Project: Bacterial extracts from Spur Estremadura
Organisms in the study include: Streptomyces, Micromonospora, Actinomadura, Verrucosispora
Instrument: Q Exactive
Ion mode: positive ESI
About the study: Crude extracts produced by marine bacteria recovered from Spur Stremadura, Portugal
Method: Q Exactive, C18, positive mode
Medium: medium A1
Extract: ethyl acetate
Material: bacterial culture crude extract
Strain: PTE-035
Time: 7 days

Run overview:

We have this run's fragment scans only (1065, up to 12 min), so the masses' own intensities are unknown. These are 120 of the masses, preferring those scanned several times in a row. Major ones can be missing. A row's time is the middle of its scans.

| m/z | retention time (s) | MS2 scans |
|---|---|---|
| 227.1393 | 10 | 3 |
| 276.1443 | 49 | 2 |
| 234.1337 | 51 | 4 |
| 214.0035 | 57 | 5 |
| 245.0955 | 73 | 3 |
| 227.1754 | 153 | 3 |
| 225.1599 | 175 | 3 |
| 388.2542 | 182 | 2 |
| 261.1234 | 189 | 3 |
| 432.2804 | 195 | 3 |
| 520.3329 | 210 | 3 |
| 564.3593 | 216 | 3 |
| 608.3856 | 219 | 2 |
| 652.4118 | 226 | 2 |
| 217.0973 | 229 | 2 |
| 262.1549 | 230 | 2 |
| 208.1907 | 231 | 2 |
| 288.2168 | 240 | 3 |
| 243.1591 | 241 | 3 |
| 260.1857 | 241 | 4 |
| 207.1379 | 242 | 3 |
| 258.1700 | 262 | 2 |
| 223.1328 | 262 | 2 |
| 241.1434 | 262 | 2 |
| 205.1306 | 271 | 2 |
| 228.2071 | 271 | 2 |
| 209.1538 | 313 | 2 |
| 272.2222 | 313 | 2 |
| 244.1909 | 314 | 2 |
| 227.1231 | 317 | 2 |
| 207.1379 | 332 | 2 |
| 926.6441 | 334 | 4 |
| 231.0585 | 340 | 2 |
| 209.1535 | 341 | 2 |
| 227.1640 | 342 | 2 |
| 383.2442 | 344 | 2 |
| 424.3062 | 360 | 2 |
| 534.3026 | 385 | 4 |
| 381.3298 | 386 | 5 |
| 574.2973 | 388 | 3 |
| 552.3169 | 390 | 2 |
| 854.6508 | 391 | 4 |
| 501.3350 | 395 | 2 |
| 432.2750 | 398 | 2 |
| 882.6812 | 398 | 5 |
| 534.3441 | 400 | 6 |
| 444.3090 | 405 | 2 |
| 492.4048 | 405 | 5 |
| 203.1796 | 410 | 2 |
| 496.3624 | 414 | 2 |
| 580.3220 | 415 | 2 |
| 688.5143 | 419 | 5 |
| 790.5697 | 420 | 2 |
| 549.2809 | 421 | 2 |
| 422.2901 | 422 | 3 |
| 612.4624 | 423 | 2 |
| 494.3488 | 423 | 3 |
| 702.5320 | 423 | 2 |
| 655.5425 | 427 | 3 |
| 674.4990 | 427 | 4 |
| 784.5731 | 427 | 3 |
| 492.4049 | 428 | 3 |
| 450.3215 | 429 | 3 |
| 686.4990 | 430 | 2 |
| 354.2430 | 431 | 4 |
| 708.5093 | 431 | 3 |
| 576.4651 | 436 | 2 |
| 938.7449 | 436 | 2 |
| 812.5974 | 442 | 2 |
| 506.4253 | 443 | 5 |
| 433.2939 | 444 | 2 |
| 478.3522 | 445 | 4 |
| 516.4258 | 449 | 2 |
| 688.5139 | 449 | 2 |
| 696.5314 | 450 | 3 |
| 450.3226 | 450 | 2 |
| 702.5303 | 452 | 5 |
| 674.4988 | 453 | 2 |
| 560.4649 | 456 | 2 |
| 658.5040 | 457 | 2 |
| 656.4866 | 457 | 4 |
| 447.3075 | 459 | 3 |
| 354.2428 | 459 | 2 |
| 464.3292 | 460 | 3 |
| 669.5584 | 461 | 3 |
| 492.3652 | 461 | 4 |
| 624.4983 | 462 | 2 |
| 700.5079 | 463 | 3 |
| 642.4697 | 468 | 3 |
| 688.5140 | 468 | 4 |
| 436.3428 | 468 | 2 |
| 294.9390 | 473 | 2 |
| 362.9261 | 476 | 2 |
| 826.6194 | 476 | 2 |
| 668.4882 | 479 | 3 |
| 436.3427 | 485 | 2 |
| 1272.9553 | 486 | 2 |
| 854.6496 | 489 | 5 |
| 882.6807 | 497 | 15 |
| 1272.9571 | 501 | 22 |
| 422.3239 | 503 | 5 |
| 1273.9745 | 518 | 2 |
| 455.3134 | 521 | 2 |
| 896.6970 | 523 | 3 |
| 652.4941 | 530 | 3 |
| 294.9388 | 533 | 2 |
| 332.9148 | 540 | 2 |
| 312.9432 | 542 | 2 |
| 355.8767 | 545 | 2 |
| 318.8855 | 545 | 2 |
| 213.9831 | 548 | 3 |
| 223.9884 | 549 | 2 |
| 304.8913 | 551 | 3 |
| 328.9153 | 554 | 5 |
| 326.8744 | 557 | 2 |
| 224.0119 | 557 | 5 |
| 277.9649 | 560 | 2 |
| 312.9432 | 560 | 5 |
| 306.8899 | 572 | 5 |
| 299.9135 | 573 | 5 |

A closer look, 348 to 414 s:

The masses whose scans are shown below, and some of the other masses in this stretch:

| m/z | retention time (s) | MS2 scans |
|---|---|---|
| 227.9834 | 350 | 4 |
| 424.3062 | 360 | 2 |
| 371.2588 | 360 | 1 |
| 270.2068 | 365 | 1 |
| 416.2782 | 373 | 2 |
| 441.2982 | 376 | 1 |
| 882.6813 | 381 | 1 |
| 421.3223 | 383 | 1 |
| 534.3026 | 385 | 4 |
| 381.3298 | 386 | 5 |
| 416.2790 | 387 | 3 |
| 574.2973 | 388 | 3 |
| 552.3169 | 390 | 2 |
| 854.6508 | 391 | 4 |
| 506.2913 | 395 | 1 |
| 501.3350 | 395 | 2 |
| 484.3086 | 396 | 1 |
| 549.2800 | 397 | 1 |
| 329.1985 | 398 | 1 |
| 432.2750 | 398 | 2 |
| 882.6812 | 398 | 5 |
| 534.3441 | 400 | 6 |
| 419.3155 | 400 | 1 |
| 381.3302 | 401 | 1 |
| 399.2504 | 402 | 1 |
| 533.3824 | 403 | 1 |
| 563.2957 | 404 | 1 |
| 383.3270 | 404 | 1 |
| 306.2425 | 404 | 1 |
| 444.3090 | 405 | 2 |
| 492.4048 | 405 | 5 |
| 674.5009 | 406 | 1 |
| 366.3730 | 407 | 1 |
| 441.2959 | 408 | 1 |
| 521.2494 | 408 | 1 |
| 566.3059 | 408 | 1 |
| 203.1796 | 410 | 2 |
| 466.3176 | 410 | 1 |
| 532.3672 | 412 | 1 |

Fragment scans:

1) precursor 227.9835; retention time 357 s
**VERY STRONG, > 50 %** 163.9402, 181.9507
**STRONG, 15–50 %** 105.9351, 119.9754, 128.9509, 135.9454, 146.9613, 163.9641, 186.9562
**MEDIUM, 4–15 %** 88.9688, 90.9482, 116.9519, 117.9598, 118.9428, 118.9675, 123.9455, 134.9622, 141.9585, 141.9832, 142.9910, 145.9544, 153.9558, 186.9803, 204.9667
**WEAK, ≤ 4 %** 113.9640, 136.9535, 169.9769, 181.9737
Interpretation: Likely inorganic or metal-containing ion.

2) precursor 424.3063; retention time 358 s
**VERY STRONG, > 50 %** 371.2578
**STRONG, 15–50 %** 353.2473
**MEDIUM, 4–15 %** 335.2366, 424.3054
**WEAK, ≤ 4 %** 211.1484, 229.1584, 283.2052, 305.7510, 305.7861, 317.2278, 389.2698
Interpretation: Tentatively 3-Dehydrocholic acid, CC(CCC(=O)O)C1CCC2C3C(O)CC4CC(=O)CCC4(C)C3CC(O)C12C (C24H38O5, [M+NH4]+). Class: Steroids and steroid derivatives.
Possible structures for C24H38O5 [M+NH4]+ (probability): 3-Dehydrocholic acid, CC(CCC(=O)O)C1CCC2C3C(O)CC4CC(=O)CCC4(C)C3CC(O)C12C, p=0.53; none of these, p=0.47
Peak assignments: 335.2366 C24H31O+; 353.2473 C24H33O2+; 371.2578 C24H35O3+; 424.3054 C24H42NO5+ (precursor)

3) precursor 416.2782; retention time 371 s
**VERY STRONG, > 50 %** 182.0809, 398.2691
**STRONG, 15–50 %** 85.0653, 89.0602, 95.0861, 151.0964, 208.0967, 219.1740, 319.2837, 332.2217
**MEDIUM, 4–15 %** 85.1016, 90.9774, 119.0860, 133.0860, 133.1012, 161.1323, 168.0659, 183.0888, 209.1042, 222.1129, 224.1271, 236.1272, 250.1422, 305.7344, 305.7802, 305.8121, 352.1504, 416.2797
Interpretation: Likely Piericidin-A1-CD, CC=C(C)C(O)C(C)C=C(C)C=CCC(C)=CCc1[nH]c(OC)c(OC)c(=O)c1C or a close isomer (C25H37NO4, [M+H]+). Class: Prenol lipids.
Possible structures for C25H37NO4 [M+H]+ (probability): Piericidin-A1-CD, CC=C(C)C(O)C(C)C=C(C)C=CCC(C)=CCc1[nH]c(OC)c(OC)c(=O)c1C, p=0.38; CC=C(C)C(O)C(C)C=CC(C)=CCC(C)=CCc1[nH]c(OC)c(OC)c(=O)c1C, p=0.08; COc1[nH]c(CC=C(C)CC=CC(C)=CC(C)C=C(C)C(C)O)c(C)c(=O)c1OC, p=0.06; CC=CC(OC)C(C)C=C(C)C=CCC(C)=CCc1[nH]c(OC)c(OC)c(=O)c1C, p=0.06; none of these, p=0.42
Peak assignments: 85.0653 C5H9O+; 85.1016 C6H13+; 95.0861 C7H11+; 119.0860 C9H11+; 133.1012 C10H13+; 151.0964 C6H15O4+; 161.1323 C12H17+; 168.0659 C8H10NO3+; 182.0809 C9H12NO3+; 183.0888 C9H13NO3+•; 208.0967 C11H14NO3+; 219.1740 C15H23O+; 222.1129 C12H16NO3+; 224.1271 C12H18NO3+; 236.1272 C13H18NO3+; 250.1422 C14H20NO3+; 332.2217 C20H30NO3+; 398.2691 C25H36NO3+; 416.2797 C25H38NO4+ (precursor)

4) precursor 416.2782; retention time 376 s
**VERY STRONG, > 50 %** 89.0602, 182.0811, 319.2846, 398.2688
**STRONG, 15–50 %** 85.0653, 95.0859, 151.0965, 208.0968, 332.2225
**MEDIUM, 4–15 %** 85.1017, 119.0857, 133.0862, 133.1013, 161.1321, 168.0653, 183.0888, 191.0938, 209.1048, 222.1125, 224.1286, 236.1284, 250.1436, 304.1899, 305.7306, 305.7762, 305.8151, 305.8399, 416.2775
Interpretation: Likely Piericidin-A1-CD, CC=C(C)C(O)C(C)C=C(C)C=CCC(C)=CCc1[nH]c(OC)c(OC)c(=O)c1C or a close isomer (C25H37NO4, [M+H]+). Class: Prenol lipids.
Possible structures for C25H37NO4 [M+H]+ (probability): Piericidin-A1-CD, CC=C(C)C(O)C(C)C=C(C)C=CCC(C)=CCc1[nH]c(OC)c(OC)c(=O)c1C, p=0.38; CC=C(C)C(O)C(C)C=CC(C)=CCC(C)=CCc1[nH]c(OC)c(OC)c(=O)c1C, p=0.08; COc1[nH]c(CC=C(C)CC=CC(C)=CC(C)C=C(C)C(C)O)c(C)c(=O)c1OC, p=0.06; CC=CC(OC)C(C)C=C(C)C=CCC(C)=CCc1[nH]c(OC)c(OC)c(=O)c1C, p=0.06; none of these, p=0.42
Peak assignments: 85.0653 C5H9O+; 85.1017 C6H13+; 95.0859 C7H11+; 119.0857 C9H11+; 133.1013 C10H13+; 151.0965 C6H15O4+; 161.1321 C12H17+; 168.0653 C8H10NO3+; 182.0811 C9H12NO3+; 183.0888 C9H13NO3+•; 208.0968 C11H14NO3+; 222.1125 C12H16NO3+; 224.1286 C12H18NO3+; 236.1284 C13H18NO3+; 250.1436 C14H20NO3+; 304.1899 C18H26NO3+; 332.2225 C20H30NO3+; 398.2688 C25H36NO3+; 416.2775 C25H38NO4+ (precursor)

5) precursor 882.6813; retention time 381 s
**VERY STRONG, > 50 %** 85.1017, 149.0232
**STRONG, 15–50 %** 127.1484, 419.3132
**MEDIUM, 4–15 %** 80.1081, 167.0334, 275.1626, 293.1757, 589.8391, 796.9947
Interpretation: Fragments with one fitting formula: 127.1484 C9H19+, 85.1017 C6H13+.

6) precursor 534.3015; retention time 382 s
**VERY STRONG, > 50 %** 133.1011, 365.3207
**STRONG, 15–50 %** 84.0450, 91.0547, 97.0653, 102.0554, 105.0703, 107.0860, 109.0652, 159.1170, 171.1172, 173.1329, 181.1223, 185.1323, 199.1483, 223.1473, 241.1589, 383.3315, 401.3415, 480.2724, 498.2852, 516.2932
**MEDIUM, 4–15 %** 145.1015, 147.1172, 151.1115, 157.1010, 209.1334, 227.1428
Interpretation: Losses from the precursor: H2O to 516.2932, 3 H2O to 480.2724. Fragments with one fitting formula: 173.1329 C13H17+, 171.1172 C13H15+, 159.1170 C12H15+, 157.1010 C12H13+, 147.1172 C11H15+, 145.1015 C11H13+, 133.1011 C10H13+, 107.0860 C8H11+, 105.0703 C8H9+, 102.0554 C4H8NO2+, 91.0547 C7H7+, 84.0450 C4H6NO+. Commonly read as 91.0547 (benzyl or tropylium), 84.0450 (glutamate or glutamine fragment), though other structures fit. Candidate ion formulas, none certain: C29H45NO6P+ 0.37; C26H49NO6PS+ 0.10.

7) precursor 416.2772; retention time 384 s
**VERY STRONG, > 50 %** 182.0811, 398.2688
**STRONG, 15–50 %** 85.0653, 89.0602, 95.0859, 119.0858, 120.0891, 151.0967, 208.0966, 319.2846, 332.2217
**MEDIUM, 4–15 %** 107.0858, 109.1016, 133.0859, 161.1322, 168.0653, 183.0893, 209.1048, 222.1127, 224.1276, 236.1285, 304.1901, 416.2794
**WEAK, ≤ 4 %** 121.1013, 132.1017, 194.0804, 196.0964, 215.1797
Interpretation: Likely Piericidin-A1-CD, CC=C(C)C(O)C(C)C=C(C)C=CCC(C)=CCc1[nH]c(OC)c(OC)c(=O)c1C or a close isomer (C25H37NO4, [M+H]+). Class: Prenol lipids.
Possible structures for C25H37NO4 [M+H]+ (probability): Piericidin-A1-CD, CC=C(C)C(O)C(C)C=C(C)C=CCC(C)=CCc1[nH]c(OC)c(OC)c(=O)c1C, p=0.39; CC=C(C)C(O)C(C)C=CC(C)=CCC(C)=CCc1[nH]c(OC)c(OC)c(=O)c1C, p=0.08; COc1[nH]c(CC=C(C)CC=CC(C)=CC(C)C=C(C)C(C)O)c(C)c(=O)c1OC, p=0.06; CC=CC(OC)C(C)C=C(C)C=CCC(C)=CCc1[nH]c(OC)c(OC)c(=O)c1C, p=0.06; none of these, p=0.41
Peak assignments: 85.0653 C5H9O+; 95.0859 C7H11+; 107.0858 C8H11+; 109.1016 C8H13+; 119.0858 C9H11+; 151.0967 C6H15O4+; 161.1322 C12H17+; 168.0653 C8H10NO3+; 182.0811 C9H12NO3+; 183.0893 C9H13NO3+•; 208.0966 C11H14NO3+; 222.1127 C12H16NO3+; 224.1276 C12H18NO3+; 236.1285 C13H18NO3+; 304.1901 C18H26NO3+; 332.2217 C20H30NO3+; 398.2688 C25H36NO3+; 416.2794 C25H38NO4+ (precursor)

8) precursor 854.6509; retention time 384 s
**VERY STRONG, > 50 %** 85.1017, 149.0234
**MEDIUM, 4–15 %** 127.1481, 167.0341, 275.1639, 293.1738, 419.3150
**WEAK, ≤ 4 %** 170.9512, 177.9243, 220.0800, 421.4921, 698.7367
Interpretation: Tentatively Diisononyl phthalate, CC(C)CCCCCCOC(=O)c1ccccc1C(=O)OCCCCCCC(C)C or a related isomer (C26H42O4, [2M+NH4]+). Class: Benzene and substituted derivatives. This ion alone may not settle the call.
Peak assignments: 85.1017 C6H13+; 127.1481 C9H19+; 149.0234 C8H5O3+; 167.0341 C8H7O4+; 275.1639 C17H23O3+; 293.1738 C17H25O4+; 419.3150 C26H43O4+

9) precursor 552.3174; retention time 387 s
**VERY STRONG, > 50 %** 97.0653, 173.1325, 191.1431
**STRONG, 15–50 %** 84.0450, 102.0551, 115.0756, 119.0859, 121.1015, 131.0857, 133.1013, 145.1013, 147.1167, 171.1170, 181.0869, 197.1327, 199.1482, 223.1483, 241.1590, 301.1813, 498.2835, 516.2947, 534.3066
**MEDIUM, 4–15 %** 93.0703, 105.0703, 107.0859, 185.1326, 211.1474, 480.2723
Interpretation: Ion formula probably C29H46NO9+.
Peak assignments: 84.0450 C4H6NO+; 93.0703 C7H9+; 97.0653 C6H9O+; 102.0551 C4H8NO2+; 105.0703 C8H9+; 107.0859 C8H11+; 115.0756 C6H11O2+; 119.0859 C9H11+; 121.1015 C9H13+; 131.0857 C10H11+; 133.1013 C10H13+; 145.1013 C11H13+; 147.1167 C11H15+; 171.1170 C13H15+; 173.1325 C13H17+; 181.0869 C10H13O3+; 185.1326 C14H17+; 191.1431 C13H19O+; 197.1327 C15H17+; 199.1482 C15H19+; 211.1474 C16H19+; 223.1483 C17H19+; 241.1590 C17H21O+; 301.1813 C19H25O3+; 498.2835 C29H40NO6+; 516.2947 C29H42NO7+; 534.3066 C29H44NO8+

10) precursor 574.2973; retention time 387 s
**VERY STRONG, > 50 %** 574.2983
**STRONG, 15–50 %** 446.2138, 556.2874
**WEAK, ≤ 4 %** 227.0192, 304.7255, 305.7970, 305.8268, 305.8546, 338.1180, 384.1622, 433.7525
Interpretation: Ion C29H45NNaO9+, likely [M+Na]+ of C29H45NO9; structure open.
Peak assignments: 227.0192 C9H7O7+; 384.1622 C16H27NNaO8+; 446.2138 C22H33NNaO7+; 556.2874 C29H43NNaO8+; 574.2983 C29H45NNaO9+ (precursor)

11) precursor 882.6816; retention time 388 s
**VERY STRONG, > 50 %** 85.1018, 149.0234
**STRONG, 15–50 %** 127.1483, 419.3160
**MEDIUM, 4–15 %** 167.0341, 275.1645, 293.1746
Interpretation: Fragments with one fitting formula: 127.1483 C9H19+, 85.1018 C6H13+.

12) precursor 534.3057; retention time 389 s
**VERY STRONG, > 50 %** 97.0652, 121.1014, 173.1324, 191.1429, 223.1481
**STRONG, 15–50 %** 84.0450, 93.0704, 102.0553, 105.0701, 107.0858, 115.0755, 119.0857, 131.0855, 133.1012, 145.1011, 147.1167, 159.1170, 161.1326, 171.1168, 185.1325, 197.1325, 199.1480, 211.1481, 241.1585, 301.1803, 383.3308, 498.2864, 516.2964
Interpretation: Ion formula probably C29H44NO8+. A better scan would help confirm this.
Peak assignments: 84.0450 C4H6NO+; 93.0704 C7H9+; 97.0652 C6H9O+; 102.0553 C4H8NO2+; 105.0701 C8H9+; 107.0858 C8H11+; 115.0755 C6H11O2+; 119.0857 C9H11+; 121.1014 C9H13+; 131.0855 C10H11+; 133.1012 C10H13+; 145.1011 C11H13+; 147.1167 C11H15+; 159.1170 C12H15+; 161.1326 C12H17+; 171.1168 C13H15+; 173.1324 C13H17+; 185.1325 C14H17+; 191.1429 C13H19O+; 197.1325 C15H17+; 199.1480 C15H19+; 211.1481 C16H19+; 223.1481 C17H19+; 241.1585 C17H21O+; 301.1803 C19H25O3+; 383.3308 C27H43O+; 498.2864 C29H40NO6+; 516.2964 C29H42NO7+

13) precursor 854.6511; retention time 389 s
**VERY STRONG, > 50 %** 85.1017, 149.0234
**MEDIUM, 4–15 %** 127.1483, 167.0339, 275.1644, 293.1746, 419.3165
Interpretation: Ion C52H88NO8+, likely [2M+NH4]+ of C26H42O4; structure open. Class: Benzene and substituted derivatives. This ion alone may not settle the call.
Peak assignments: 85.1017 C6H13+; 127.1483 C9H19+; 149.0234 C8H5O3+; 167.0339 C8H7O4+; 275.1644 C17H23O3+; 293.1746 C17H25O4+; 419.3165 C26H43O4+

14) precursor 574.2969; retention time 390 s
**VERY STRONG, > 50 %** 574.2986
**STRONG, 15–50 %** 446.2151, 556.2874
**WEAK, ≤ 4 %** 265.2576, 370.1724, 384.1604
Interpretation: Ion C29H45NNaO9+, likely [M+Na]+ of C29H45NO9; structure open.
Peak assignments: 556.2874 C29H43NNaO8+; 574.2986 C29H45NNaO9+ (precursor)

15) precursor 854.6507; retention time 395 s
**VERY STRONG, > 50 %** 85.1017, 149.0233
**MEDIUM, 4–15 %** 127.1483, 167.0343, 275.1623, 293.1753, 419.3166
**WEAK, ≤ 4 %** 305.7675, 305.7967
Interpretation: Ion C52H88NO8+, likely [2M+NH4]+ of C26H42O4; structure open. Class: Benzene and substituted derivatives. This ion alone may not settle the call.
Peak assignments: 85.1017 C6H13+; 127.1483 C9H19+; 149.0233 C8H5O3+; 167.0343 C8H7O4+; 293.1753 C17H25O4+; 419.3166 C26H43O4+

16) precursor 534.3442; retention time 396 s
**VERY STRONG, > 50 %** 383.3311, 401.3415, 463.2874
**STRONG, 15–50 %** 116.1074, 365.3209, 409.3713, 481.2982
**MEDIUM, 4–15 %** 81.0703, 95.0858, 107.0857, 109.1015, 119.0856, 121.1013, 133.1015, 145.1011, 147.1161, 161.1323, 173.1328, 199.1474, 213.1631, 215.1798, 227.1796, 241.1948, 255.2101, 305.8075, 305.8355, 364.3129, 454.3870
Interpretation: Ion C27H52NO7S+, likely [M+NH4]+ of C27H48O7S; structure open.

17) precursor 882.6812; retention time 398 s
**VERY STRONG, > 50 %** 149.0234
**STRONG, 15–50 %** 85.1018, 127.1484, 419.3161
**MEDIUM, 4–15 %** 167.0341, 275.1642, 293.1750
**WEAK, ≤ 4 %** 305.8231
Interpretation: Fragments with one fitting formula: 127.1484 C9H19+, 85.1018 C6H13+.

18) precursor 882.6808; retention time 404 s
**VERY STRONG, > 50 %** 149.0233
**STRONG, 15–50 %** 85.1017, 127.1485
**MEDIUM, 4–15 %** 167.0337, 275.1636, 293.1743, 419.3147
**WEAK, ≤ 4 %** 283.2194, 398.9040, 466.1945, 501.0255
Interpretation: Fragments with one fitting formula: 127.1485 C9H19+, 85.1017 C6H13+.

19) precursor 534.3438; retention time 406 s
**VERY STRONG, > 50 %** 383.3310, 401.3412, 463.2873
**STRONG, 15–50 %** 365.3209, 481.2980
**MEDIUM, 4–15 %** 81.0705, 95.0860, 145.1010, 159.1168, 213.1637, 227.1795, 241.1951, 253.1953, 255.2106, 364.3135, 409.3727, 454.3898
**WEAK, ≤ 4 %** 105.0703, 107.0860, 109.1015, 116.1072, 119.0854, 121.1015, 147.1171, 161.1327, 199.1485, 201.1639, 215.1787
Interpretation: Ion C27H52NO7S+, likely [M+NH4]+ of C27H48O7S; structure open.

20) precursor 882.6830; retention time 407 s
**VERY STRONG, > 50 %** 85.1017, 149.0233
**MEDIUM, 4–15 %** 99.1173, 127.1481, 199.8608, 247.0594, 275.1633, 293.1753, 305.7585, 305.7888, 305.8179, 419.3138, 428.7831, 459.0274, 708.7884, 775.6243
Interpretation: Fragments with one fitting formula: 127.1481 C9H19+, 85.1017 C6H13+.

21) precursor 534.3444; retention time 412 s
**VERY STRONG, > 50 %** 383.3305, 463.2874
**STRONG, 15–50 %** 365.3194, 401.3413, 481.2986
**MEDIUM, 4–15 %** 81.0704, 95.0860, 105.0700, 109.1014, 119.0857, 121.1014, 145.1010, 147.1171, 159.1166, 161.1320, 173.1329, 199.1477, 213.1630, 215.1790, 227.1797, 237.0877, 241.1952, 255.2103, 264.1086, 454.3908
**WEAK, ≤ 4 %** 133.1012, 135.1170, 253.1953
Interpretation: Ion C27H52NO7S+, likely [M+NH4]+ of C27H48O7S; structure open.

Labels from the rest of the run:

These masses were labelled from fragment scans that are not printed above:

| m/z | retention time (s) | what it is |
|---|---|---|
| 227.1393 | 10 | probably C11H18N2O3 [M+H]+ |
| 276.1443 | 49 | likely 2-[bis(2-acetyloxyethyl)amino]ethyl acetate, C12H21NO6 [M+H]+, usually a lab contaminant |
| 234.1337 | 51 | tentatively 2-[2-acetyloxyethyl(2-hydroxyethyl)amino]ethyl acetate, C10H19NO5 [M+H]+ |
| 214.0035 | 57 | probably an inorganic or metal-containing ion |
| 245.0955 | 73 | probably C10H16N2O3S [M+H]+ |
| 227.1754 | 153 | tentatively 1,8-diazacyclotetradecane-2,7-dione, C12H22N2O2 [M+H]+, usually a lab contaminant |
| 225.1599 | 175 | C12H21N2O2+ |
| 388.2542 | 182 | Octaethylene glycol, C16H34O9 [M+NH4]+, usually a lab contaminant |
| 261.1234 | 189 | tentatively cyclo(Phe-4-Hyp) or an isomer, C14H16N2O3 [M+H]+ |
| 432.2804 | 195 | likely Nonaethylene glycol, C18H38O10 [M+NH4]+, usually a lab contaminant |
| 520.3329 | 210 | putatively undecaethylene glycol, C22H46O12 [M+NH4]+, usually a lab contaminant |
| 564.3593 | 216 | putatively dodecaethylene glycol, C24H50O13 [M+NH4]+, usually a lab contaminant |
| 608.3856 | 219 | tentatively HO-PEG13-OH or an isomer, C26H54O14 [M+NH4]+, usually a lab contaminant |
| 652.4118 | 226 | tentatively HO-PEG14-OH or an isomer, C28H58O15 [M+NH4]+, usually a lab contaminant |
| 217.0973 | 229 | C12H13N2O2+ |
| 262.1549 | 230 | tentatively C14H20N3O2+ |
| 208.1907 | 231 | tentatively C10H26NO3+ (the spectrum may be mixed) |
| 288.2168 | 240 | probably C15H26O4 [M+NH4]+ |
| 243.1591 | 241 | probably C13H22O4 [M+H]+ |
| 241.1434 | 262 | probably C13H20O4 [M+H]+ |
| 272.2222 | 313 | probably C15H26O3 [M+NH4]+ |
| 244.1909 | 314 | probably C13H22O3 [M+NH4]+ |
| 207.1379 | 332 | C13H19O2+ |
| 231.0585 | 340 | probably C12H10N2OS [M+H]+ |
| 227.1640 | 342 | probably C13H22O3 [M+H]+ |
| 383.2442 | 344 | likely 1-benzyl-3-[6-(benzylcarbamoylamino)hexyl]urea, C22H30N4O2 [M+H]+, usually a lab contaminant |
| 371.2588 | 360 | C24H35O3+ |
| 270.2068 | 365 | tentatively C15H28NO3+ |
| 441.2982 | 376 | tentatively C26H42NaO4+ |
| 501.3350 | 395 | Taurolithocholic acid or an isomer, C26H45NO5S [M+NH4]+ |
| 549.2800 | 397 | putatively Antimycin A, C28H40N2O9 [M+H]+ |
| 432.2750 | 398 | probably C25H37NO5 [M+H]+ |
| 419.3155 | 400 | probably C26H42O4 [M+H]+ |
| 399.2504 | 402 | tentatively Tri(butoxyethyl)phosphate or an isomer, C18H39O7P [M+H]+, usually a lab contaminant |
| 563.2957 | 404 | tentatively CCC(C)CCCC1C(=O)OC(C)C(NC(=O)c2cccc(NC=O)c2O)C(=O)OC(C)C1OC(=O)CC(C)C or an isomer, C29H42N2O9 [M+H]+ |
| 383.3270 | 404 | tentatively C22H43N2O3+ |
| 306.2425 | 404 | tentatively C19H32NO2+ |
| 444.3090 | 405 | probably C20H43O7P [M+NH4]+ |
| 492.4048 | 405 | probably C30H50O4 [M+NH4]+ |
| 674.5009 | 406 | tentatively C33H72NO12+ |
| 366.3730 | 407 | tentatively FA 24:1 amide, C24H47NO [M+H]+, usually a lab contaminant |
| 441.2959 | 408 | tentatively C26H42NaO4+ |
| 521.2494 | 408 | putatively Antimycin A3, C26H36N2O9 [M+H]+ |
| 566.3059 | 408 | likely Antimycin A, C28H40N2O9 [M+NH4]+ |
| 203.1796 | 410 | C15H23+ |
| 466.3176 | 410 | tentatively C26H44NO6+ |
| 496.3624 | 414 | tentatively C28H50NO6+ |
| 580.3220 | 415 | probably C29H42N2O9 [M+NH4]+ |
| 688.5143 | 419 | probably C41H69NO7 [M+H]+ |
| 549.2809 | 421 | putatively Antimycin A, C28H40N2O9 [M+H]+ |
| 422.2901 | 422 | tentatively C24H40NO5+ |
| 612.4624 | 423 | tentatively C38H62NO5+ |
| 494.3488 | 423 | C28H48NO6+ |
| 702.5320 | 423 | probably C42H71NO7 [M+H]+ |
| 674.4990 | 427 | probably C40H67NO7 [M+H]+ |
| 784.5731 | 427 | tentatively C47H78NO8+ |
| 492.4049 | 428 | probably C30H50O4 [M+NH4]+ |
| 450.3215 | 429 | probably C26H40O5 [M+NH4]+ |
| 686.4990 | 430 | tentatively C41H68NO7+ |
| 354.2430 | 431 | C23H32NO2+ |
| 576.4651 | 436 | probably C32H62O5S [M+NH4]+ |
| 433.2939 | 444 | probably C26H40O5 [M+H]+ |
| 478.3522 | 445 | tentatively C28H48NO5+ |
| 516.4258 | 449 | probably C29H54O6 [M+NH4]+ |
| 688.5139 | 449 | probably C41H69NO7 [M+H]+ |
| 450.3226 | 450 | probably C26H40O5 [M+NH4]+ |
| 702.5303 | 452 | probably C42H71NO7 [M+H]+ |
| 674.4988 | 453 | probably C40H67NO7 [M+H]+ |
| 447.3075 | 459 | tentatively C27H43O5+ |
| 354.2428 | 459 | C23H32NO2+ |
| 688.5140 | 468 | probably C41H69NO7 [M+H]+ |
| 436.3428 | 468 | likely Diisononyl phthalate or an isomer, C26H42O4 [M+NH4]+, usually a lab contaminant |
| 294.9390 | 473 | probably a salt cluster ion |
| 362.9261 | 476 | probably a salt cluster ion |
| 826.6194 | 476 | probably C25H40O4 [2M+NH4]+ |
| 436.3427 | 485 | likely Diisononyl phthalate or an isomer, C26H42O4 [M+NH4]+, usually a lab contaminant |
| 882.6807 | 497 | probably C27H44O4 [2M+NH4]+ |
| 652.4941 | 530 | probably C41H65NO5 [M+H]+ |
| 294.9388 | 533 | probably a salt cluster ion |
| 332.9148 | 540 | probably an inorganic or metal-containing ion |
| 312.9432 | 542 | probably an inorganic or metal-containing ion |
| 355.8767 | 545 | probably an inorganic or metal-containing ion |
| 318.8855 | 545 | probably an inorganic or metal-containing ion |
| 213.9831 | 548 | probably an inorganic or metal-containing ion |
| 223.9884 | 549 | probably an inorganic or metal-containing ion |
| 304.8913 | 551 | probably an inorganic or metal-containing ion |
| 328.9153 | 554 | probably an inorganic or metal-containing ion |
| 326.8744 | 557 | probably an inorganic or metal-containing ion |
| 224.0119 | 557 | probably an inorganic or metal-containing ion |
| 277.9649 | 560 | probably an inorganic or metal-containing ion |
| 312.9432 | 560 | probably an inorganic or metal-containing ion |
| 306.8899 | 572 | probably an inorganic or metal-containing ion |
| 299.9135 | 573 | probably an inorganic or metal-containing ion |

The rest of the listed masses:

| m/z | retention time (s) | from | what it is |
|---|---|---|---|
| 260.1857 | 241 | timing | probably [M+NH4]+ of the molecule that gives 243.1591 (C13H22O4) |
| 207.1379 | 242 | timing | probably [M+H-2H2O]+ of the molecule that gives 243.1591 (C13H22O4) |
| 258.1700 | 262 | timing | probably [M+NH4]+ of the molecule that gives 241.1434 (C13H20O4) |
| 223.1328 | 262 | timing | probably [M+H-H2O]+ of the molecule that gives 241.1434 (C13H20O4) |
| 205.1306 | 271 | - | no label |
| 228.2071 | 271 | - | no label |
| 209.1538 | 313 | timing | probably [M+H-H2O]+ of the molecule that gives 244.1909 (C13H22O3) |
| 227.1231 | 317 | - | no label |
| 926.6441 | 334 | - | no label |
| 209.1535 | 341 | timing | probably [M+H-H2O]+ of the molecule that gives 227.1640 (C13H22O3) |
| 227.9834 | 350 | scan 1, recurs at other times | probably an inorganic or metal-containing ion (perhaps background, or a peak's tail) |
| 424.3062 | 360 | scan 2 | tentatively 3-Dehydrocholic acid, C24H38O5 [M+NH4]+ |
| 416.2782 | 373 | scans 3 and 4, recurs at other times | likely Piericidin-A1-CD or an isomer, C25H37NO4 [M+H]+ (perhaps background, or a peak's tail) |
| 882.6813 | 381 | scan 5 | no label |
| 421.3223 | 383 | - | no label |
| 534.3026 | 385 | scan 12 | tentatively C29H44NO8+ |
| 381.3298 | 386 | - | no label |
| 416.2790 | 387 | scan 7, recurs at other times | likely Piericidin-A1-CD or an isomer, C25H37NO4 [M+H]+ (perhaps background, or a peak's tail) |
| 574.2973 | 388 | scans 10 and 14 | probably C29H45NO9 [M+Na]+ |
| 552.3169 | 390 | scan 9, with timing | probably [M+H]+ of the molecule that gives 574.2973 (C29H45NO9) |
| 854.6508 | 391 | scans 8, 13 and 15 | tentatively Diisononyl phthalate or an isomer, C26H42O4 [2M+NH4]+, usually a lab contaminant |
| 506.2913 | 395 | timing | probably [M+Na]+ of the molecule that gives 501.3350 (Taurolithocholic acid or an isomer) |
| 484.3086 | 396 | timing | probably [M+H]+ of the molecule that gives 501.3350 (Taurolithocholic acid or an isomer) |
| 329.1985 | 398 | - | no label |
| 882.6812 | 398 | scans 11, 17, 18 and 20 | no label |
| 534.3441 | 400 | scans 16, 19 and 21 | probably C27H48O7S [M+NH4]+ |
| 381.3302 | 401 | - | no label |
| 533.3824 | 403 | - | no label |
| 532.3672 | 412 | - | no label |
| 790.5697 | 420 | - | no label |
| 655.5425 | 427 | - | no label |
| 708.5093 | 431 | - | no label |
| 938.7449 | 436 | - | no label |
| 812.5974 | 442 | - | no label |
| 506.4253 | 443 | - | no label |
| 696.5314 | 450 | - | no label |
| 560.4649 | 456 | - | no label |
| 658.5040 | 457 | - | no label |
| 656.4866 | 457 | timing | probably [M+H-H2O]+ of the molecule that gives 674.4988 (C40H67NO7) |
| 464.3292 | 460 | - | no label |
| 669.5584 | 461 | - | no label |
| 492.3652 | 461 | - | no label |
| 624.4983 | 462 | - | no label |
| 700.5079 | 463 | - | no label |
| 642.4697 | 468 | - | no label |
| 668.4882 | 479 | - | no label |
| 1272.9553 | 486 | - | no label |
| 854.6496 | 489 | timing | probably [2M+NH4]+ of the molecule that gives 436.3427 (likely Diisononyl phthalate or an isomer), usually a lab contaminant |
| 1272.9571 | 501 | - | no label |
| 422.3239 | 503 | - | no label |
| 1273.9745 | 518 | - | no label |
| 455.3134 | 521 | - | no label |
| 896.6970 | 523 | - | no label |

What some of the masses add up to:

- At 241 s, 3 masses probably come from one molecule, C13H22O4: 243.1591 [M+H]+, 260.1857 [M+NH4]+ and 207.1379 [M+H-2H2O]+.
- At 262 s, 3 masses probably come from one molecule, C13H20O4: 241.1434 [M+H]+, 258.1700 [M+NH4]+ and 223.1328 [M+H-H2O]+.
- At 314 s, 2 masses probably come from one molecule, C13H22O3: 244.1909 [M+NH4]+ and 209.1538 [M+H-H2O]+.
- At 342 s, 2 masses probably come from one molecule, C13H22O3: 227.1640 [M+H]+ and 209.1535 [M+H-H2O]+.
- At 388 s, 2 masses probably come from one molecule, C29H45NO9: 574.2973 [M+Na]+ and 552.3169 [M+H]+.
- At 395 s, 3 masses probably come from one molecule, Taurolithocholic acid or an isomer (C26H45NO5S): 501.3350 [M+NH4]+, 484.3086 [M+H]+ and 506.2913 [M+Na]+.
- At 453 s, 2 masses probably come from one molecule, C40H67NO7: 674.4988 [M+H]+ and 656.4866 [M+H-H2O]+.
- At 485 s, 2 masses probably come from one molecule, likely Diisononyl phthalate or an isomer (C26H42O4), usually a lab contaminant: 436.3427 [M+NH4]+ and 854.6496 [2M+NH4]+.